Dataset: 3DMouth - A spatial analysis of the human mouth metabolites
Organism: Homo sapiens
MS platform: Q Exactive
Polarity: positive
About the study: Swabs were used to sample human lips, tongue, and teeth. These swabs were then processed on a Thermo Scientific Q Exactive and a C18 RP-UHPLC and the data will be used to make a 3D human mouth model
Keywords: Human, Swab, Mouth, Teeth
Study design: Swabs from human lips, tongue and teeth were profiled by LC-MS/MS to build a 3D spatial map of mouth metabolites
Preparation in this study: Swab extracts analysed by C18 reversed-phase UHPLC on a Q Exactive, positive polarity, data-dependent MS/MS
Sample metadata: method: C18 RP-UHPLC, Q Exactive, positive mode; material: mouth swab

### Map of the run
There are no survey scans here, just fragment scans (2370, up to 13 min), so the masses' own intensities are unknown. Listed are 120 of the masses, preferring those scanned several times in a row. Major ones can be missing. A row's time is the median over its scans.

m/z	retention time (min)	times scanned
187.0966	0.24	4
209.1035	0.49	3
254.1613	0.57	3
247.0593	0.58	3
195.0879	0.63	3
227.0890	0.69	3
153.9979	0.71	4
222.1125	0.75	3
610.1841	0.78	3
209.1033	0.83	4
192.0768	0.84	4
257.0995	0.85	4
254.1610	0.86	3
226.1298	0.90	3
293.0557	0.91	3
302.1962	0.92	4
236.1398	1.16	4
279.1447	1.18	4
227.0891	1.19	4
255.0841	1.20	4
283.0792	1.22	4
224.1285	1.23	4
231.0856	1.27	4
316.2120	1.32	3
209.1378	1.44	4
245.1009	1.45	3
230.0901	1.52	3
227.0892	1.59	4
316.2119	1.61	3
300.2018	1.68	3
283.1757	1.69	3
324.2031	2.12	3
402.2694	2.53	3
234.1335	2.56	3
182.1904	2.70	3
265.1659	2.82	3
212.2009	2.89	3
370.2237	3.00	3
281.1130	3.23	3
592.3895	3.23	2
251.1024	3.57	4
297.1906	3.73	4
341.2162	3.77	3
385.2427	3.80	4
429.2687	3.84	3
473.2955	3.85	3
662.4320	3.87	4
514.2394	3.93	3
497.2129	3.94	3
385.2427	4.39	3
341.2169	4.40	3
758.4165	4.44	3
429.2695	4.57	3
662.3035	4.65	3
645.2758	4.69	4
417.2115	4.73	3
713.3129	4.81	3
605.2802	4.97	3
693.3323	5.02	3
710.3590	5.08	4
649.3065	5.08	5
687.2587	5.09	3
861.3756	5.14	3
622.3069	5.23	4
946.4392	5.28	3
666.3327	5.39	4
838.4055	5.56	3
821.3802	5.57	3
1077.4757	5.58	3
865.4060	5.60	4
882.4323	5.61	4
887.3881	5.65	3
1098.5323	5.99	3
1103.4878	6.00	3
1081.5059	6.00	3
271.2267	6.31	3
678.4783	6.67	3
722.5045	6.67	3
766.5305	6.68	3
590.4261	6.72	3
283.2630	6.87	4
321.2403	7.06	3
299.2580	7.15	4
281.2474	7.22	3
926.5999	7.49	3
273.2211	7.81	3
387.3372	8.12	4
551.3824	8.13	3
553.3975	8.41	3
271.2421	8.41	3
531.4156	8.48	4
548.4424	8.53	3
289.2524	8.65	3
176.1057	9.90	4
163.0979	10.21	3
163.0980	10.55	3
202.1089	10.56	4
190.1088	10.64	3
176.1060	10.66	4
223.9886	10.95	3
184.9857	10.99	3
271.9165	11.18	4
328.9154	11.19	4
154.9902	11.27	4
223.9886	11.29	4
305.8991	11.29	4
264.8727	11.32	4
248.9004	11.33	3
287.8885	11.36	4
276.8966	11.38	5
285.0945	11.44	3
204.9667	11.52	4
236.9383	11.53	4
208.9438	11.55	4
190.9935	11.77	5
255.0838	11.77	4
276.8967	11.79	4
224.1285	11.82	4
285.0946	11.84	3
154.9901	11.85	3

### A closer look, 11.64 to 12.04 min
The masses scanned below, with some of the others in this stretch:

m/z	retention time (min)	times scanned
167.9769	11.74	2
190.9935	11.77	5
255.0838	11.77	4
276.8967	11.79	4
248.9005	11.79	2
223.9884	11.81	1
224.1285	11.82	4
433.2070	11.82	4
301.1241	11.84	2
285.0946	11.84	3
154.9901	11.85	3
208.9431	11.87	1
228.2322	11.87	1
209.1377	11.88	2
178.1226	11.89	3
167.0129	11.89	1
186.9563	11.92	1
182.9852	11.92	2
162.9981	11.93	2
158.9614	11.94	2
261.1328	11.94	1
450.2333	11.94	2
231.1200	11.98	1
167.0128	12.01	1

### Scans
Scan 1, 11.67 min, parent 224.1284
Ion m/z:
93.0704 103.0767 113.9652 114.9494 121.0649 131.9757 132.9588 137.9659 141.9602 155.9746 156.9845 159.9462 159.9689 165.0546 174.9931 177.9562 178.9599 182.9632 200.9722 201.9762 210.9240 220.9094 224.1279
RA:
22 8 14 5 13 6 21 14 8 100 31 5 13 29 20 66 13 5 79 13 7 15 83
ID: Ion formula probably C12H18NO3+. The call may need more than this one scan. Some main peaks are unassigned, so the spectrum may be mixed.

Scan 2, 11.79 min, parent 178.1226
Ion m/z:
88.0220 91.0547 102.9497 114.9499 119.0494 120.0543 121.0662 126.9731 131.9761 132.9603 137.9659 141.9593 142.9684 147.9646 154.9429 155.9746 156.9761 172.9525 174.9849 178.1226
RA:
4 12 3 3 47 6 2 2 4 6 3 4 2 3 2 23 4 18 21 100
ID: Ion formula probably C11H16NO+.

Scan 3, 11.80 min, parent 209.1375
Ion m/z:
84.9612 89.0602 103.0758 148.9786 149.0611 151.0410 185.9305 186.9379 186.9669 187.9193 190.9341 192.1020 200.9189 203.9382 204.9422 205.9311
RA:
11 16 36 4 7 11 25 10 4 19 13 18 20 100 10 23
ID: Composition C9H21O5+; not identified further. Some main peaks are unassigned, so the spectrum may be mixed.

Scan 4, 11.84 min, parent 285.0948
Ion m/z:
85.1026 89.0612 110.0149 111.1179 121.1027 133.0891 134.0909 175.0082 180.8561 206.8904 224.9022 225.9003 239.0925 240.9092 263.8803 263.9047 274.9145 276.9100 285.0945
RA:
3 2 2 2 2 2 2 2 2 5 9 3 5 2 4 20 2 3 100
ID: Composition C11H18NaO7+; not identified further. Another ion of the same compound would help confirm this.

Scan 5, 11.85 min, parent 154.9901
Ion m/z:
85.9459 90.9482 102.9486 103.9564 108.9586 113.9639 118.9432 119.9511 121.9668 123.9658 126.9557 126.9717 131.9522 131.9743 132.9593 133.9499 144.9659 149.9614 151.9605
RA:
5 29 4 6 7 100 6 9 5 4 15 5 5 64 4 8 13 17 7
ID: Likely inorganic or metal-containing ion.

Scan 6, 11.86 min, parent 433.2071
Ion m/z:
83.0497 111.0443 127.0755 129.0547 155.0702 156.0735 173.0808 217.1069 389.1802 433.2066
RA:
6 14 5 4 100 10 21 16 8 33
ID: [M+H]+ of C20H32O10; best candidate, uncertain: 1,4,7,14,17,20-hexaoxacyclohexacosane-8,13,21,26-tetrone, O=C1CCCCC(=O)OCCOCCOC(=O)CCCCC(=O)OCCOCCO1. Likely class: Carboxylic acids and derivatives.
Annotated peaks:
83.0497 C5H7O+
111.0443 C6H7O2+
127.0755 C7H11O2+
129.0547 C6H9O3+
173.0808 C8H13O4+
217.1069 C10H17O5+
389.1802 C18H29O9+ loss of C2H4O
433.2066 precursor
Structure candidates for C20H32O10 [M+H]+, most likely first:
1,4,7,14,17,20-hexaoxacyclohexacosane-8,13,21,26-tetrone, O=C1CCCCC(=O)OCCOCCOC(=O)CCCCC(=O)OCCOCCO1 (67%)
none of these (33%)

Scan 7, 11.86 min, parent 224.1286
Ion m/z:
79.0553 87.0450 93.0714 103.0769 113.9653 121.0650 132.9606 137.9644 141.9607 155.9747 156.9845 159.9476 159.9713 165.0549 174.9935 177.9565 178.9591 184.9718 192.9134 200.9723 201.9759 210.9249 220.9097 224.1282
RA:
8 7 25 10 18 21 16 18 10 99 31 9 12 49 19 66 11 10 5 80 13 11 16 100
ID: Ion formula probably C12H18NO3+. The call may need more than this one scan. Some main peaks are unassigned, so the spectrum may be mixed.

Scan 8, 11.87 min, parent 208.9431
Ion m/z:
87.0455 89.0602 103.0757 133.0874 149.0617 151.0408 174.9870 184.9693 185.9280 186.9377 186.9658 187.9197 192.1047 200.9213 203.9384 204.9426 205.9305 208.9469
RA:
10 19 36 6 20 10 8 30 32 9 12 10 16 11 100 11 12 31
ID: Likely inorganic or metal-containing ion.

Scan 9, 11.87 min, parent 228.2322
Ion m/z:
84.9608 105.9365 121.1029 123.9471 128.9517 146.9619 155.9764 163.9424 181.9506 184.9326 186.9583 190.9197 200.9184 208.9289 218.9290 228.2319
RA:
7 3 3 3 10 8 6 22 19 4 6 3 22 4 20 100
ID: Likely inorganic or metal-containing ion. A better scan would help confirm this.

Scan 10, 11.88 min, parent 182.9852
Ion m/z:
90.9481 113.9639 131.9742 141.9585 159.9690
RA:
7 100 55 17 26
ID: Likely inorganic or metal-containing ion.

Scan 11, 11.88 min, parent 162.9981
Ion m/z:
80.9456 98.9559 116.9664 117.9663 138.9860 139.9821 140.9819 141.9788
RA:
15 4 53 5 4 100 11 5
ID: Likely inorganic or metal-containing ion.

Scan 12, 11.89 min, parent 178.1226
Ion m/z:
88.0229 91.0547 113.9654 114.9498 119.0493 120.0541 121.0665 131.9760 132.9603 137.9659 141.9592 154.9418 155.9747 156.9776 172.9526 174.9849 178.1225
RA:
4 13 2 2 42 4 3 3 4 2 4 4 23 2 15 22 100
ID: Ion formula probably C11H16NO+.

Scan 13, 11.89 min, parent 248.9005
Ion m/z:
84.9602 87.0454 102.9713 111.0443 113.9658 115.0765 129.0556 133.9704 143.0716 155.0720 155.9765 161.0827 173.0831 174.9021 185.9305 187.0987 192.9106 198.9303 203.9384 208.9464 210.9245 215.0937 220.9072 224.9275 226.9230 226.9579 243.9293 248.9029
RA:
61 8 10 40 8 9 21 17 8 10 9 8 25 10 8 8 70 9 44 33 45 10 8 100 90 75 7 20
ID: Likely inorganic or metal-containing ion.

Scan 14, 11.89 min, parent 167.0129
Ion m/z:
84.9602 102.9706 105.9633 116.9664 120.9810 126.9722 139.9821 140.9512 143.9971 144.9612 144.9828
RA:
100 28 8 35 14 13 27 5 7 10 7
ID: Likely inorganic or metal-containing ion.

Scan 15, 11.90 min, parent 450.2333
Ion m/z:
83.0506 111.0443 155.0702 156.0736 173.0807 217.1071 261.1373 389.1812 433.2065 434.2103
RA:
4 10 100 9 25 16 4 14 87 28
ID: [M+NH4]+ of C20H32O10, probably 1,4,7,14,17,20-hexaoxacyclohexacosane-8,13,21,26-tetrone, O=C1CCCCC(=O)OCCOCCOC(=O)CCCCC(=O)OCCOCCO1.
Annotated peaks:
111.0443 C6H7O2+
173.0807 C8H13O4+
217.1071 C10H17O5+
389.1812 C18H29O9+ loss of C2H7NO
433.2065 C20H33O10+ loss of NH3
Structure candidates for C20H32O10 [M+NH4]+, most likely first:
1,4,7,14,17,20-hexaoxacyclohexacosane-8,13,21,26-tetrone, O=C1CCCCC(=O)OCCOCCOC(=O)CCCCC(=O)OCCOCCO1 (74%)
none of these (26%)

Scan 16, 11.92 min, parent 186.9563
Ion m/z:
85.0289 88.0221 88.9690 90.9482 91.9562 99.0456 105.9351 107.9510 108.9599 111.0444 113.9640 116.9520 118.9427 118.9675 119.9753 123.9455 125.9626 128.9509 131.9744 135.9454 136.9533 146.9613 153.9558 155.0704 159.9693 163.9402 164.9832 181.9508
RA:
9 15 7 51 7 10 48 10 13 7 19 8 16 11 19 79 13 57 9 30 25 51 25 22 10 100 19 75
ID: Likely inorganic or metal-containing ion.

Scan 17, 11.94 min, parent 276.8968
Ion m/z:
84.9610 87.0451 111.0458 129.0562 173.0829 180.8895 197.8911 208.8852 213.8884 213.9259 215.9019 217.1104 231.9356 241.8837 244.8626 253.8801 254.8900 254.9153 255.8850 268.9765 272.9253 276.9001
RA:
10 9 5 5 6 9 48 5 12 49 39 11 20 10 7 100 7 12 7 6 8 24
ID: Likely inorganic or metal-containing ion.

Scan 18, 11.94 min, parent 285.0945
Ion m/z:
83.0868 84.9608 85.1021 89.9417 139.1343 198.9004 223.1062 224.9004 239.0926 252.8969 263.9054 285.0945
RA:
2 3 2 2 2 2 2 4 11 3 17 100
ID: Composition C11H18NaO7+; not identified further. Another ion of the same compound would help confirm this.

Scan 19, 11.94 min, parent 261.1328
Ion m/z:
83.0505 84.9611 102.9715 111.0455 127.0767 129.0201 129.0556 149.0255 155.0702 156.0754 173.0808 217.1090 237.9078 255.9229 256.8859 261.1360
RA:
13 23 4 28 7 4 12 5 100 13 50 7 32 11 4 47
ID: Probably not a sample metabolite as such: magnesium adduct ion, MgC12H19N3O2+.

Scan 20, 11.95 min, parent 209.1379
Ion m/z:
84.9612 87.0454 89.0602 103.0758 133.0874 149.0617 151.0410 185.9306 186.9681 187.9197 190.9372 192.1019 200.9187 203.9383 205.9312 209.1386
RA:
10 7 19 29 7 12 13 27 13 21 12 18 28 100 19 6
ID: Composition C9H21O5+; not identified further. Some main peaks are unassigned, so the spectrum may be mixed.

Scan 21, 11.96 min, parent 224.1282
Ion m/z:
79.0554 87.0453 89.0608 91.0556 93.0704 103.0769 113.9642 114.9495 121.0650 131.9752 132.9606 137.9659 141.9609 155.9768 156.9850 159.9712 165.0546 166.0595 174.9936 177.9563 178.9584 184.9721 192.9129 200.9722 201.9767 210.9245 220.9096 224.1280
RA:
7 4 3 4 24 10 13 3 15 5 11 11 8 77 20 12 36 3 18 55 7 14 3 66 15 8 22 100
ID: Ion formula probably C12H18NO3+. The call may need more than this one scan. Some main peaks are unassigned, so the spectrum may be mixed.

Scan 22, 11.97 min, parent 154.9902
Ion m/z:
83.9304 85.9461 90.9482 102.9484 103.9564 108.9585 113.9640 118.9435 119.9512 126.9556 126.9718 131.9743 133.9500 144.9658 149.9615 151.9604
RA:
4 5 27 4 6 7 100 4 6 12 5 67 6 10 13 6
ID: Likely inorganic or metal-containing ion.

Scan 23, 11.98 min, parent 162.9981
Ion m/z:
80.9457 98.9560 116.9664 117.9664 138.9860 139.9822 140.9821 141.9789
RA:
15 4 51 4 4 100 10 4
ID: Likely inorganic or metal-containing ion.

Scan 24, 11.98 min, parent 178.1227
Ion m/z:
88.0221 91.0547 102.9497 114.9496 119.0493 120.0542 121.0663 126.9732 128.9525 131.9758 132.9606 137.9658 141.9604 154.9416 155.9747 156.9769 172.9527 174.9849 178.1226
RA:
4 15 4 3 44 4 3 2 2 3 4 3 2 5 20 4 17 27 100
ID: Ion formula probably C11H16NO+.

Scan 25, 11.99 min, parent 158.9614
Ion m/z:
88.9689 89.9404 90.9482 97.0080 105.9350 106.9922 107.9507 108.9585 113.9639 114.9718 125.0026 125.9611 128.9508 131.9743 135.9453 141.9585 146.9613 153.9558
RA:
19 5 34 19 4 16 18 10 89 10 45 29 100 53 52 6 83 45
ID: Likely salt cluster ion.

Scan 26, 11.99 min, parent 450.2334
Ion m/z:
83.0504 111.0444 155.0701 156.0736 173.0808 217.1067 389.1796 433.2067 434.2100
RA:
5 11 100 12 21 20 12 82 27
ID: [M+NH4]+ of C20H32O10, probably 1,4,7,14,17,20-hexaoxacyclohexacosane-8,13,21,26-tetrone, O=C1CCCCC(=O)OCCOCCOC(=O)CCCCC(=O)OCCOCCO1. Likely class: Carboxylic acids and derivatives.
Annotated peaks:
111.0444 C6H7O2+
173.0808 C8H13O4+
217.1067 C10H17O5+
389.1796 C18H29O9+ loss of C2H7NO
433.2067 C20H33O10+ loss of NH3
Structure candidates for C20H32O10 [M+NH4]+, most likely first:
1,4,7,14,17,20-hexaoxacyclohexacosane-8,13,21,26-tetrone, O=C1CCCCC(=O)OCCOCCOC(=O)CCCCC(=O)OCCOCCO1 (74%)
none of these (26%)

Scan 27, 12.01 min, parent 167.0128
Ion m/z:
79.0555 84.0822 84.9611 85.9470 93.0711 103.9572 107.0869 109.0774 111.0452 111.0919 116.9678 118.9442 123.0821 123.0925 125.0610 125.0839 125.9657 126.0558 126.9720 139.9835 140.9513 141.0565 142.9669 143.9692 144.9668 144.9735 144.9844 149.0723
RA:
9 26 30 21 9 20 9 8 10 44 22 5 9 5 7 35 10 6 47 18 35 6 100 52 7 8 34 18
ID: Likely inorganic or metal-containing ion. A better scan would help confirm this.

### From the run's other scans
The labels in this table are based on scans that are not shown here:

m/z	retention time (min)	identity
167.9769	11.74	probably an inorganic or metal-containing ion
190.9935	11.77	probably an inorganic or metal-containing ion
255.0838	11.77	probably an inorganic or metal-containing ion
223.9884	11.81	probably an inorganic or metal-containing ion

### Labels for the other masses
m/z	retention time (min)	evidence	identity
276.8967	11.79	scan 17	probably an inorganic or metal-containing ion
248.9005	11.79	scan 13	probably an inorganic or metal-containing ion
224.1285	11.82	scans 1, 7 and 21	tentatively C12H18NO3+ (the spectrum may be mixed)
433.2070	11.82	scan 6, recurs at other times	tentatively 1,4,7,14,17,20-hexaoxacyclohexacosane-8,13,21,26-tetrone, C20H32O10 [M+H]+, usually a lab contaminant (perhaps background, or a peak's tail)
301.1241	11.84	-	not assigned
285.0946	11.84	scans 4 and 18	probably C11H18NaO7+
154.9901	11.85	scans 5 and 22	probably an inorganic or metal-containing ion
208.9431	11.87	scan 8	probably an inorganic or metal-containing ion
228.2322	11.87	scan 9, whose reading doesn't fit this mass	not assigned
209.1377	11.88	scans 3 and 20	probably C9H21O5+ (the spectrum may be mixed)
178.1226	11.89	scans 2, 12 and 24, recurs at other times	tentatively C11H16NO+ (perhaps background, or a peak's tail)
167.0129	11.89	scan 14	probably an inorganic or metal-containing ion
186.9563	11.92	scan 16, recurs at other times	probably an inorganic or metal-containing ion (perhaps background, or a peak's tail)
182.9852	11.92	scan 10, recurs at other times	probably an inorganic or metal-containing ion (perhaps background, or a peak's tail)
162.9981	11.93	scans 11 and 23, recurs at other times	probably an inorganic or metal-containing ion (perhaps background, or a peak's tail)
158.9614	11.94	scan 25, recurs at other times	probably a salt cluster ion (perhaps background, or a peak's tail)
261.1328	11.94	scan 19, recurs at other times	probably a magnesium adduct ion (perhaps background, or a peak's tail)
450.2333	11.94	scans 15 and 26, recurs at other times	likely 1,4,7,14,17,20-hexaoxacyclohexacosane-8,13,21,26-tetrone, C20H32O10 [M+NH4]+, usually a lab contaminant (perhaps background, or a peak's tail)
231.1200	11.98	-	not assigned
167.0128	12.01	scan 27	probably an inorganic or metal-containing ion